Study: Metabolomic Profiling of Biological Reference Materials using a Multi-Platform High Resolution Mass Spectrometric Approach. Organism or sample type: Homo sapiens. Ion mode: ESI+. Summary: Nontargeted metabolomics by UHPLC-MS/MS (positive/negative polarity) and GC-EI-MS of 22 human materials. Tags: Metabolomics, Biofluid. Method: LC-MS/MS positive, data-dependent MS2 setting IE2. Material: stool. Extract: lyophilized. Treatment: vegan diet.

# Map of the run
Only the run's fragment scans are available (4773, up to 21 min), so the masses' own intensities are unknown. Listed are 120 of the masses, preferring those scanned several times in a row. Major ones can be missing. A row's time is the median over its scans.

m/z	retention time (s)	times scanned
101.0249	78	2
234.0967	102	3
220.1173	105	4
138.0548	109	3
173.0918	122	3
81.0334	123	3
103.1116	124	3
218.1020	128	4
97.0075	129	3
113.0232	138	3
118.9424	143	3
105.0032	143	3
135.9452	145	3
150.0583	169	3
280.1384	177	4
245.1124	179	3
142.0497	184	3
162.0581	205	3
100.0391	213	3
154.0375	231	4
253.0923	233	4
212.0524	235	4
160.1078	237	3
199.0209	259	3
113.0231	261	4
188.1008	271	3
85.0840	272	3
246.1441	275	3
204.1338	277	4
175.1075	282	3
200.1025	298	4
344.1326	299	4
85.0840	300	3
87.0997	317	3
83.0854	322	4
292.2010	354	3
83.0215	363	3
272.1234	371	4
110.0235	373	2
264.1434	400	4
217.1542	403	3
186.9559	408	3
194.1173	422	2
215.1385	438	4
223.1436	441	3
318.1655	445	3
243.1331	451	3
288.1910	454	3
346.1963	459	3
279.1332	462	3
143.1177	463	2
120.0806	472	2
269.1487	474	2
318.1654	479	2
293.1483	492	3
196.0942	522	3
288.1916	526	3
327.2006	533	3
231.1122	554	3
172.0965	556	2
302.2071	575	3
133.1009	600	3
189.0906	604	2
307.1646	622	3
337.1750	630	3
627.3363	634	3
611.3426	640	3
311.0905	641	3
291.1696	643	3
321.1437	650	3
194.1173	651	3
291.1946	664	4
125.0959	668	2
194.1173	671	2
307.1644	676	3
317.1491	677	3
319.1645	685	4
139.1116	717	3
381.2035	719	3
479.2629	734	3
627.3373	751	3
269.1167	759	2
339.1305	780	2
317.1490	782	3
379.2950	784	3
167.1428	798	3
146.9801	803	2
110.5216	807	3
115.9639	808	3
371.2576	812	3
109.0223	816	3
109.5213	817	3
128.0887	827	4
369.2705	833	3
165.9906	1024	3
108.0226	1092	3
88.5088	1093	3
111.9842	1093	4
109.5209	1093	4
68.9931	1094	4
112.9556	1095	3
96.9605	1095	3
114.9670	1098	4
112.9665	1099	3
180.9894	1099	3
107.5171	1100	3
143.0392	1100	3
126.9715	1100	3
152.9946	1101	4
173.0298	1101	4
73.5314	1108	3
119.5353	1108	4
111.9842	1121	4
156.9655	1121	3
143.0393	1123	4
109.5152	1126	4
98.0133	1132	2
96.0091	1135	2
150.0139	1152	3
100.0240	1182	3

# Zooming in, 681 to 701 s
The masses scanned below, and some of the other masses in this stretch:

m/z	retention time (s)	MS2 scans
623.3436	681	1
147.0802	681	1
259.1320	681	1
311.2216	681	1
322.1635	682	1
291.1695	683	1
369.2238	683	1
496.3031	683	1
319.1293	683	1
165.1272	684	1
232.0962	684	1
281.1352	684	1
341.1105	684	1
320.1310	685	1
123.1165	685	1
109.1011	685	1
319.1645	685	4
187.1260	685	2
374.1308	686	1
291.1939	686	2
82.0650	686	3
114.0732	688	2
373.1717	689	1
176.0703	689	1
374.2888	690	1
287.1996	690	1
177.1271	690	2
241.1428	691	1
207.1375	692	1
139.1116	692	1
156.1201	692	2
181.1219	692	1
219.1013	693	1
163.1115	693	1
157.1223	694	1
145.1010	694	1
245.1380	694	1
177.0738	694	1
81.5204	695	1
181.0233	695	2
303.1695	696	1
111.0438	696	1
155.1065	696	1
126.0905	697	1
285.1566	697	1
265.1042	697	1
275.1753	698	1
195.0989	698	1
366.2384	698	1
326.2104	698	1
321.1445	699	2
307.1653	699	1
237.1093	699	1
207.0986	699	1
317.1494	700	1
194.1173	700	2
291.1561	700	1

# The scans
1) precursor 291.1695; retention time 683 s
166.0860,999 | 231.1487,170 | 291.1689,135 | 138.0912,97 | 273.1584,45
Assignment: Ion formula C16H23N2O3+; adduct and structure open. (p = 1.00).
Peak formulas, by exact mass:
m/z 291.1689 C16H23N2O3+ (precursor)
m/z 273.1584 C16H21N2O2+ (H2O lost)
m/z 231.1487 C14H19N2O+ (C2H4O2 lost)
m/z 166.0860 C9H12NO2+ (C7H11NO lost)
m/z 138.0912 C8H12NO+ (C8H11NO2 lost)

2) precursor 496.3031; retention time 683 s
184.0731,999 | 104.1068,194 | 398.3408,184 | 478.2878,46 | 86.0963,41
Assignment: [M+H]+ of PC 15:0, C23H46NO8P. (p = 0.91).
Peak formulas, by exact mass:
m/z 184.0731 C5H15NO4P+
m/z 104.1068 C5H14NO+
m/z 86.0963 C5H12N+

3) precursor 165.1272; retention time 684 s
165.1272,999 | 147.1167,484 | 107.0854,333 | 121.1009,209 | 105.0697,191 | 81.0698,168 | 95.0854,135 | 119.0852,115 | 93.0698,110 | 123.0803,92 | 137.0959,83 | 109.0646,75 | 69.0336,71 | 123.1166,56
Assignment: Ion formula C11H17O+; adduct and structure open. (p = 1.00). Likely class: Organooxygen compounds.
Peak formulas, by exact mass:
m/z 165.1272 C11H17O+ (precursor)
m/z 147.1167 C11H15+ (H2O lost)
m/z 137.0959 C9H13O+ (C2H4 lost)
m/z 123.1166 C9H15+ (C2H2O lost)
m/z 123.0803 C8H11O+ (C3H6 lost)
m/z 121.1009 C9H13+ (C2H4O lost)
m/z 119.0852 C9H11+ (C2H6O lost)
m/z 109.0646 C7H9O+ (C4H8 lost)
m/z 107.0854 C8H11+ (C3H6O lost)
m/z 105.0697 C8H9+ (C3H8O lost)
m/z 95.0854 C7H11+ (C4H6O lost)
m/z 93.0698 C7H9+ (C4H8O lost)
m/z 81.0698 C6H9+ (C5H8O lost)
m/z 69.0336 C4H5O+ (C7H12 lost)

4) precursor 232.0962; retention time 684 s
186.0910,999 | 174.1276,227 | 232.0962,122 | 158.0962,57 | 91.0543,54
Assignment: Likely formula C13H13NO3 ([M+H]+, ion C13H14NO3+). (p = 0.87).
Peak formulas, by exact mass:
m/z 232.0962 C13H14NO3+ (precursor)
m/z 186.0910 C12H12NO+ (CH2O2 lost)
m/z 158.0962 C11H12N+ (C2H2O3 lost)
m/z 91.0543 C7H7+ (C6H7NO3 lost)

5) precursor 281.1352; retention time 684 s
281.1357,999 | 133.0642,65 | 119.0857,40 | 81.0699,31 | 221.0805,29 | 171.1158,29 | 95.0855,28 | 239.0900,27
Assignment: Tentative composition C13H22NaO5+. This ion alone may not settle the call. (p = 0.63).
Peak formulas, by exact mass:
m/z 281.1357 C13H22NaO5+ (precursor)
m/z 133.0642 C9H9O+
m/z 119.0857 C9H11+
m/z 95.0855 C7H11+ (C6H11NaO5 lost)
m/z 81.0699 C6H9+

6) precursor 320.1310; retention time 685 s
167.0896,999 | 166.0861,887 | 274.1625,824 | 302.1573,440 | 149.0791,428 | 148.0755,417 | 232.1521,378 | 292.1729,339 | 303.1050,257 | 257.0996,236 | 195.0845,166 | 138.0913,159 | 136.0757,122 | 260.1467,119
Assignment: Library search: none. Formula: undetermined. Losses from the precursor: NH3 to 303.1050. Fragments with one fitting formula: 138.0913 C8H12NO+, 136.0757 C8H10NO+.

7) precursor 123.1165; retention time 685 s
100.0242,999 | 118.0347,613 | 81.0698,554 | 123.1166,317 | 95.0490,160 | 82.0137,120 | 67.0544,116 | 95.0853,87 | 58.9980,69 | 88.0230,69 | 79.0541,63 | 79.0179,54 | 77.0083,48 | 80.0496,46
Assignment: Tentative composition C9H15+.

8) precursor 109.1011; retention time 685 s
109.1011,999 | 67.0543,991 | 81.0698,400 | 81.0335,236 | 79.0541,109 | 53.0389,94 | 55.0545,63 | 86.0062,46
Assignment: Ion formula C8H13+; adduct and structure open. (p = 1.00).
Peak formulas, by exact mass:
m/z 109.1011 C8H13+ (precursor)
m/z 81.0698 C6H9+ (C2H4 lost)
m/z 79.0541 C6H7+ (C2H6 lost)
m/z 67.0543 C5H7+ (C3H6 lost)
m/z 55.0545 C4H7+ (C4H6 lost)
m/z 53.0389 C4H5+ (C4H8 lost)

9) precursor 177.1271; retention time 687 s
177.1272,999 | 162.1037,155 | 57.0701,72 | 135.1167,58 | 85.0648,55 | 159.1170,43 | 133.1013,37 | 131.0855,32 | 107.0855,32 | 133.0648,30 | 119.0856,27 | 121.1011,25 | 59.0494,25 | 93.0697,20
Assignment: Ion formula C12H17O+; adduct and structure open. (p = 1.00).
Peak formulas, by exact mass:
m/z 177.1272 C12H17O+ (precursor)
m/z 162.1037 C11H14O+•
m/z 159.1170 C12H15+ (H2O lost)
m/z 135.1167 C10H15+ (C2H2O lost)
m/z 133.1013 C10H13+ (C2H4O lost)
m/z 133.0648 C9H9O+ (C3H8 lost)
m/z 131.0855 C10H11+ (C2H6O lost)
m/z 121.1011 C9H13+ (C3H4O lost)
m/z 119.0856 C9H11+ (C3H6O lost)
m/z 107.0855 C8H11+ (C4H6O lost)
m/z 93.0697 C7H9+ (C5H8O lost)
m/z 85.0648 C5H9O+ (C7H8 lost)
m/z 59.0494 C3H7O+ (C9H10 lost)
m/z 57.0701 C4H9+ (C8H8O lost)

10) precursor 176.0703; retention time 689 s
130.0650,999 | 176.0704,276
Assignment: Ion formula C10H10NO2+; adduct and structure open. This ion alone may not settle the call. (p = 0.94).
Peak formulas, by exact mass:
m/z 176.0704 C10H10NO2+ (precursor)
m/z 130.0650 C9H8N+ (CH2O2 lost)

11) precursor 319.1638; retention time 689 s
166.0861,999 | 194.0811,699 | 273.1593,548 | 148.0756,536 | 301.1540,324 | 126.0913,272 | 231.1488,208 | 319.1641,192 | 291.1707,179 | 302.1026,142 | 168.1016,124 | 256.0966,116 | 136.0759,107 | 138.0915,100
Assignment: Likely formula C17H22N2O4 ([M+H]+, ion C17H23N2O4+). (p = 0.92).
Peak formulas, by exact mass:
m/z 319.1641 C17H23N2O4+ (precursor)
m/z 301.1540 C17H21N2O3+ (H2O lost)
m/z 291.1707 C16H23N2O3+ (CO lost)
m/z 273.1593 C16H21N2O2+ (CH2O2 lost)
m/z 256.0966 C15H14NO3+
m/z 231.1488 C14H19N2O+ (C3H4O3 lost)
m/z 194.0811 C10H12NO3+ (C7H11NO lost)
m/z 168.1016 C9H14NO2+ (C8H9NO2 lost)
m/z 166.0861 C9H12NO2+ (C8H11NO2 lost)
m/z 148.0756 C9H10NO+ (C8H13NO3 lost)
m/z 138.0915 C8H12NO+ (C9H11NO3 lost)
m/z 136.0759 C8H10NO+ (C9H13NO3 lost)
m/z 126.0913 C7H12NO+ (C10H11NO3 lost)

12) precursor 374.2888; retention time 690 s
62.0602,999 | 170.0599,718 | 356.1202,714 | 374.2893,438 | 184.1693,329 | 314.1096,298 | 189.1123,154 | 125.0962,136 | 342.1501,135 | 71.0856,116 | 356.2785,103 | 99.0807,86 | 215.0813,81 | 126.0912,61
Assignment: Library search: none. Formula: undetermined. Losses from the precursor: H2O to 356.2785. Fragments with one fitting formula: 126.0912 C7H12NO+, 125.0962 C8H13O+, 99.0807 C6H11O+, 71.0856 C5H11+, 62.0602 C2H8NO+.

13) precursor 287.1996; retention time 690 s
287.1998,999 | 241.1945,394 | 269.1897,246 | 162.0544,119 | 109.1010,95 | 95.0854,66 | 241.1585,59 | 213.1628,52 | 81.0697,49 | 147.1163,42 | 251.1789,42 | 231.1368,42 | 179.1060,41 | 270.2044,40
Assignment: Ion formula C19H27O2+; adduct and structure open. (p = 1.00).
Peak formulas, by exact mass:
m/z 287.1998 C19H27O2+ (precursor)
m/z 269.1897 C19H25O+ (H2O lost)
m/z 251.1789 C19H23+ (2 H2O lost)
m/z 241.1945 C18H25+ (CH2O2 lost)
m/z 241.1585 C17H21O+ (C2H6O lost)
m/z 231.1368 C15H19O2+ (C4H8 lost)
m/z 213.1628 C16H21+ (C3H6O2 lost)
m/z 179.1060 C11H15O2+ (C8H12 lost)
m/z 147.1163 C11H15+ (C8H12O2 lost)
m/z 109.1010 C8H13+ (C11H14O2 lost)
m/z 95.0854 C7H11+ (C12H16O2 lost)
m/z 81.0697 C6H9+

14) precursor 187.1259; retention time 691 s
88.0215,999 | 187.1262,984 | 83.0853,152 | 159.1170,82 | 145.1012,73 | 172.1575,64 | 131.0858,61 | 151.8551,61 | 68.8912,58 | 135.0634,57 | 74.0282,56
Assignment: Tentatively 3-cyclohexyl-1,1-dimethylthiourea, CN(C)C(=S)NC1CCCCC1 (C9H18N2S, [M+H]+). (p = 0.54).
Possible structures for C9H18N2S [M+H]+ (probability):
3-cyclohexyl-1,1-dimethylthiourea, CN(C)C(=S)NC1CCCCC1 (0.54)
something else (0.46)
Peak formulas, by exact mass:
m/z 187.1262 C9H19N2S+ (precursor)
m/z 88.0215 C3H6NS+ (C6H13N lost)
m/z 83.0853 C6H11+ (C3H8N2S lost)

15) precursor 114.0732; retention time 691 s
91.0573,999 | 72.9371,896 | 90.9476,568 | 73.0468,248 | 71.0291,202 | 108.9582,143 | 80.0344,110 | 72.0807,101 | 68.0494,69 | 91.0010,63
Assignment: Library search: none. Formula: undetermined.

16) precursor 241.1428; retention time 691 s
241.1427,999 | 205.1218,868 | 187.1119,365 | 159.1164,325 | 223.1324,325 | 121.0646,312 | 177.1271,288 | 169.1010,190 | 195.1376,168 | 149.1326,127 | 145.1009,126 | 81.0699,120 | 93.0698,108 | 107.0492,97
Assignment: Likely formula C13H20O4 ([M+H]+, ion C13H21O4+). (p = 0.78).
Peak formulas, by exact mass:
m/z 241.1427 C13H21O4+ (precursor)
m/z 223.1324 C13H19O3+ (H2O lost)
m/z 205.1218 C13H17O2+ (2 H2O lost)
m/z 195.1376 C12H19O2+ (CH2O2 lost)
m/z 187.1119 C13H15O+ (3 H2O lost)
m/z 177.1271 C12H17O+ (CH2O2 + H2O lost)
m/z 169.1010 C13H13+
m/z 159.1164 C12H15+
m/z 149.1326 C11H17+ (C2H4O4 lost)
m/z 145.1009 C11H13+
m/z 121.0646 C8H9O+ (C5H12O3 lost)
m/z 107.0492 C7H7O+ (C6H14O3 lost)
m/z 93.0698 C7H9+ (C6H12O4 lost)
m/z 81.0699 C6H9+ (C7H12O4 lost)

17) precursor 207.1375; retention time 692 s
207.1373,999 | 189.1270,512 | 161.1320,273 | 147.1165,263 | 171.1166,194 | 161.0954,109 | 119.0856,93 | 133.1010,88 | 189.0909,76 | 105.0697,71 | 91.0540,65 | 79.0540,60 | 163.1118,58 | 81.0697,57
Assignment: Ion formula C13H19O2+; adduct and structure open. (p = 1.00).
Peak formulas, by exact mass:
m/z 207.1373 C13H19O2+ (precursor)
m/z 189.1270 C13H17O+ (H2O lost)
m/z 171.1166 C13H15+ (2 H2O lost)
m/z 163.1118 C11H15O+ (C2H4O lost)
m/z 161.1320 C12H17+ (CH2O2 lost)
m/z 161.0954 C11H13O+ (C2H6O lost)
m/z 147.1165 C11H15+ (C2H4O2 lost)
m/z 133.1010 C10H13+ (C3H6O2 lost)
m/z 119.0856 C9H11+ (C4H8O2 lost)
m/z 105.0697 C8H9+ (C5H10O2 lost)
m/z 91.0540 C7H7+ (C6H12O2 lost)
m/z 81.0697 C6H9+ (C7H10O2 lost)
m/z 79.0540 C6H7+ (C7H12O2 lost)

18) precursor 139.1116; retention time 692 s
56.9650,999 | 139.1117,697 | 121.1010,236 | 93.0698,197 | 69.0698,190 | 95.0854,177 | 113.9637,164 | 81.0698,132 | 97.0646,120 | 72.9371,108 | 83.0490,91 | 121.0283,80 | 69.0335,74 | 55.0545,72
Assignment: Ion formula C9H15O+; adduct and structure open.

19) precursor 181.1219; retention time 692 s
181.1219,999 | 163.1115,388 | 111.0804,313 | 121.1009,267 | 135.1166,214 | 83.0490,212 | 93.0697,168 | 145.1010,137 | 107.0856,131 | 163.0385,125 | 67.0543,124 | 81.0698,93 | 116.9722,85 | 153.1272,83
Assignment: Ion formula C11H17O2+; adduct and structure open. (p = 1.00).
Peak formulas, by exact mass:
m/z 181.1219 C11H17O2+ (precursor)
m/z 163.1115 C11H15O+ (H2O lost)
m/z 153.1272 C10H17O+ (CO lost)
m/z 145.1010 C11H13+ (2 H2O lost)
m/z 135.1166 C10H15+ (CH2O2 lost)
m/z 121.1009 C9H13+ (C2H4O2 lost)
m/z 111.0804 C7H11O+ (C4H6O lost)
m/z 107.0856 C8H11+ (C3H6O2 lost)
m/z 93.0697 C7H9+ (C4H8O2 lost)
m/z 83.0490 C5H7O+ (C6H10O lost)
m/z 81.0698 C6H9+ (C5H8O2 lost)
m/z 67.0543 C5H7+ (C6H10O2 lost)

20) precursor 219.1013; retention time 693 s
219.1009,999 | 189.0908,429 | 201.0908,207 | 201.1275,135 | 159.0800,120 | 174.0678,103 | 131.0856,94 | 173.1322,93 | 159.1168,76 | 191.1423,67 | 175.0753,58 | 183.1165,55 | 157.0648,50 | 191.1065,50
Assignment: Ion formula C13H15O3+; adduct and structure open. (p = 0.99).
Possible structures for C13H16O4 [M+H-H2O]+ (probability):
CC(=O)c1ccc2c(c1)C(O)C(C(C)(C)O)O2 (0.08)
COc1cc(C2OCC3COCC32)ccc1O (0.04)
something else (0.88)
Peak formulas, by exact mass:
m/z 219.1009 C13H15O3+ (precursor)
m/z 201.0908 C13H13O2+ (H2O lost)
m/z 191.1065 C12H15O2+ (CO lost)
m/z 189.0908 C12H13O2+ (CH2O lost)
m/z 175.0753 C11H11O2+ (C2H4O lost)
m/z 174.0678 C11H10O2+•
m/z 159.0800 C11H11O+ (C2H4O2 lost)
m/z 157.0648 C11H9O+ (C2H6O2 lost)
m/z 131.0856 C10H11+ (C3H4O3 lost)

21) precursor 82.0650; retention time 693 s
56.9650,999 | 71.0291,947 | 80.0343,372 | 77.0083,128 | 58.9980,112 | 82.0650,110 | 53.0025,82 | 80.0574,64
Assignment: Ion formula C5H8N+; adduct and structure open. This ion alone may not settle the call. Much of the strong signal is not assigned to this ion.

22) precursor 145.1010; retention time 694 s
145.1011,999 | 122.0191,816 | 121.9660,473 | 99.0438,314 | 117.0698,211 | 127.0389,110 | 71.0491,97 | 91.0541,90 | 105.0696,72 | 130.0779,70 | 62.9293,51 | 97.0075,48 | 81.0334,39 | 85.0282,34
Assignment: Tentative composition C11H13+. Much of the strong signal is not assigned to this ion.

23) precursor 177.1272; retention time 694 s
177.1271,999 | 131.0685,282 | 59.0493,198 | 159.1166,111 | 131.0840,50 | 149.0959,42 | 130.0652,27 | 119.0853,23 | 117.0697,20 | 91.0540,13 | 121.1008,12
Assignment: Ion formula C12H17O+; adduct and structure open. (p = 0.99).
Peak formulas, by exact mass:
m/z 177.1271 C12H17O+ (precursor)
m/z 159.1166 C12H15+ (H2O lost)
m/z 149.0959 C10H13O+ (C2H4 lost)
m/z 121.1008 C9H13+ (C3H4O lost)
m/z 119.0853 C9H11+ (C3H6O lost)
m/z 117.0697 C9H9+ (C3H8O lost)
m/z 91.0540 C7H7+ (C5H10O lost)
m/z 59.0493 C3H7O+ (C9H10 lost)

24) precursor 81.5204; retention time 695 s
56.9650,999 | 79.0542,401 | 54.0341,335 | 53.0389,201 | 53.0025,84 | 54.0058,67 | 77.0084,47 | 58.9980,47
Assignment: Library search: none. Formula: undetermined.

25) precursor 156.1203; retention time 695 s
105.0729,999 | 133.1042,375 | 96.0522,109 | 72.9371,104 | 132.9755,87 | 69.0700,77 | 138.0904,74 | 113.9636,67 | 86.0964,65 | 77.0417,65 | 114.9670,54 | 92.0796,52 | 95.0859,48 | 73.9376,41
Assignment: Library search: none. Formula: undetermined.

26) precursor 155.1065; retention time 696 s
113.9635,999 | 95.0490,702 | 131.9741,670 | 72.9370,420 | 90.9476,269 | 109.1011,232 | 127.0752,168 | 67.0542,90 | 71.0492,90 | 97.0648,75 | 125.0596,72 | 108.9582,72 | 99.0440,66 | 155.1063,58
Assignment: Likely formula C9H14O2 ([M+H]+, ion C9H15O2+). Much of the strong signal is not assigned to this ion.

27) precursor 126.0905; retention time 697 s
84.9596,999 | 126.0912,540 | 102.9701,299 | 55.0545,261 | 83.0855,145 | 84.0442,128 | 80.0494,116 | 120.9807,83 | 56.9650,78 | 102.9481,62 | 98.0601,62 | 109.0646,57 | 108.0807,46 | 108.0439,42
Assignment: Ion formula C7H12NO+; adduct and structure open.

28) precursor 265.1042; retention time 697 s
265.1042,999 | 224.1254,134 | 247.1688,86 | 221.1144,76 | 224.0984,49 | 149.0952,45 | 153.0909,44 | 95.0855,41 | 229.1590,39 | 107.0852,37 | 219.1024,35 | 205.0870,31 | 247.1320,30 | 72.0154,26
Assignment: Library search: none. Formula: undetermined. Losses from the precursor: CO2 to 221.1144. Fragments with one fitting formula: 153.0909 C9H13O2+, 107.0852 C8H11+, 95.0855 C7H11+.

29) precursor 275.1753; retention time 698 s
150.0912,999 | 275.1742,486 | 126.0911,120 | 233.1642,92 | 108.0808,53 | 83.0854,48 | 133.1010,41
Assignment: Likely formula C16H22N2O2 ([M+H]+, ion C16H23N2O2+). (p = 0.72).
Peak formulas, by exact mass:
m/z 275.1742 C16H23N2O2+ (precursor)
m/z 233.1642 C14H21N2O+ (C2H2O lost)
m/z 150.0912 C9H12NO+ (C7H11NO lost)
m/z 133.1010 C10H13+ (C6H10N2O2 lost)
m/z 126.0911 C7H12NO+ (C9H11NO lost)
m/z 108.0808 C7H10N+ (C9H13NO2 lost)
m/z 83.0854 C6H11+ (C10H12N2O2 lost)

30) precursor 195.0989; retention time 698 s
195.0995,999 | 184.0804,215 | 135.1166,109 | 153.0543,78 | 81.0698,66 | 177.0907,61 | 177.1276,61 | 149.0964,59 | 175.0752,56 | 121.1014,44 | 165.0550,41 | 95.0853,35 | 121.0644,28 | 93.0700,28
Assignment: Tentative composition C9H16NaO3+. This ion alone may not settle the call.

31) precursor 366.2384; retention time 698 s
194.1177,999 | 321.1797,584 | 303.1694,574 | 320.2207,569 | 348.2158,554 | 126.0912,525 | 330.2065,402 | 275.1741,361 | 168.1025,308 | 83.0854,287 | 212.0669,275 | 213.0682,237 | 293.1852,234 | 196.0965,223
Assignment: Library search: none. Formula candidates: C19H32N3O4+ 0.23. Fragments with one fitting formula: 126.0912 C7H12NO+, 83.0854 C6H11+.

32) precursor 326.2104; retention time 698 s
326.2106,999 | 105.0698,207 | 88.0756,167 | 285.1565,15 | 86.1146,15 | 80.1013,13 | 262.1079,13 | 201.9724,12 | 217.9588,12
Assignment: Likely formula C21H27NO2 ([M+H]+, ion C21H28NO2+). (p = 0.87). Likely class: Benzene and substituted derivatives.
Possible structures for C21H27NO2 [M+H]+ (probability):
c1ccc(OCc2ccc(CCCCN3CCOCC3)cc2)cc1 (0.27)
4-[2-methyl-3-[4-(phenoxymethyl)phenyl]propyl]morpholine, CC(Cc1ccc(COc2ccccc2)cc1)CN1CCOCC1 (0.06)
4-[3-[4-(2-phenylethoxy)phenyl]propyl]morpholine, c1ccc(CCOc2ccc(CCCN3CCOCC3)cc2)cc1 (0.05)
4-[3-[4-[(4-methylphenyl)methoxy]phenyl]propyl]morpholine, Cc1ccc(COc2ccc(CCCN3CCOCC3)cc2)cc1 (0.04)
something else (0.58)
Peak formulas, by exact mass:
m/z 326.2106 C21H28NO2+ (precursor)
m/z 105.0698 C8H9+
m/z 88.0756 C4H10NO+

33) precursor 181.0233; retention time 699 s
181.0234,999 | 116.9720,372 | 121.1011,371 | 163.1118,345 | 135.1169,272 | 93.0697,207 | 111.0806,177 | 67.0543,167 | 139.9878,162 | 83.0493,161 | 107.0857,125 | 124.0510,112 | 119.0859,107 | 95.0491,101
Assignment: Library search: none. Formula: undetermined.

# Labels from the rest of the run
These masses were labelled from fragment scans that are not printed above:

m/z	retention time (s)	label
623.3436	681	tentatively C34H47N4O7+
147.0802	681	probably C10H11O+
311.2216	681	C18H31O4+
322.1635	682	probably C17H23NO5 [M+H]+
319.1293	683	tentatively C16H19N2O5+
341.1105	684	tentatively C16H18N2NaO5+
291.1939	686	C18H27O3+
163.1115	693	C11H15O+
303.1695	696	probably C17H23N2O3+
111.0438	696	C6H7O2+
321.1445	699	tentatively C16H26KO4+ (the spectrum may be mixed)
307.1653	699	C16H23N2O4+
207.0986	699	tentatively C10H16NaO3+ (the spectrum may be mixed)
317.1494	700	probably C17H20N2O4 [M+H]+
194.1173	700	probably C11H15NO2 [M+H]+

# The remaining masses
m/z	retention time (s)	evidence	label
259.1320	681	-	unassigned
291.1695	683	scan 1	C16H23N2O3+
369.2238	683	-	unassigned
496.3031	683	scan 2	PC 15:0, C23H46NO8P [M+H]+
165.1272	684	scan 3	C11H17O+
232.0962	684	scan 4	probably C13H13NO3 [M+H]+
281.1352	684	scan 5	tentatively C13H22NaO5+
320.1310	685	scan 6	unassigned
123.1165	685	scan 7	tentatively C9H15+
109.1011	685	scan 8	C8H13+
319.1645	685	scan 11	probably C17H22N2O4 [M+H]+
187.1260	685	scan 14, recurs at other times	tentatively 3-cyclohexyl-1,1-dimethylthiourea, C9H18N2S [M+H]+ (perhaps background, or a peak's tail)
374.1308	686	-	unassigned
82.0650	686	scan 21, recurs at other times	probably C5H8N+ (the spectrum may be mixed) (perhaps background, or a peak's tail)
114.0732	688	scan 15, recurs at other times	unassigned (perhaps background, or a peak's tail)
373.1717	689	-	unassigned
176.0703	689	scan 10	probably C10H10NO2+
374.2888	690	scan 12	unassigned
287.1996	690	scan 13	C19H27O2+
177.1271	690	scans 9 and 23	C12H17O+
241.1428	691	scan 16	probably C13H20O4 [M+H]+
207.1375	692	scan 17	C13H19O2+
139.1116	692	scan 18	probably C9H15O+
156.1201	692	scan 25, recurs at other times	unassigned (perhaps background, or a peak's tail)
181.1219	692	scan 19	C11H17O2+
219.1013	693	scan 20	C13H15O3+
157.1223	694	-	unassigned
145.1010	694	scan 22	tentatively C11H13+ (the spectrum may be mixed)
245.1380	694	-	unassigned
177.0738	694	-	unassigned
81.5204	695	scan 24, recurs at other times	unassigned (perhaps background, or a peak's tail)
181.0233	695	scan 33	unassigned
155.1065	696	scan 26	probably C9H14O2 [M+H]+ (the spectrum may be mixed)
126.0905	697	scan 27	probably C7H12NO+
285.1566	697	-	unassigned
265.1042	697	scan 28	unassigned
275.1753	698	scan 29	probably C16H22N2O2 [M+H]+
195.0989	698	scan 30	tentatively C9H16NaO3+
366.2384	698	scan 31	unassigned
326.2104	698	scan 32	probably C21H27NO2 [M+H]+
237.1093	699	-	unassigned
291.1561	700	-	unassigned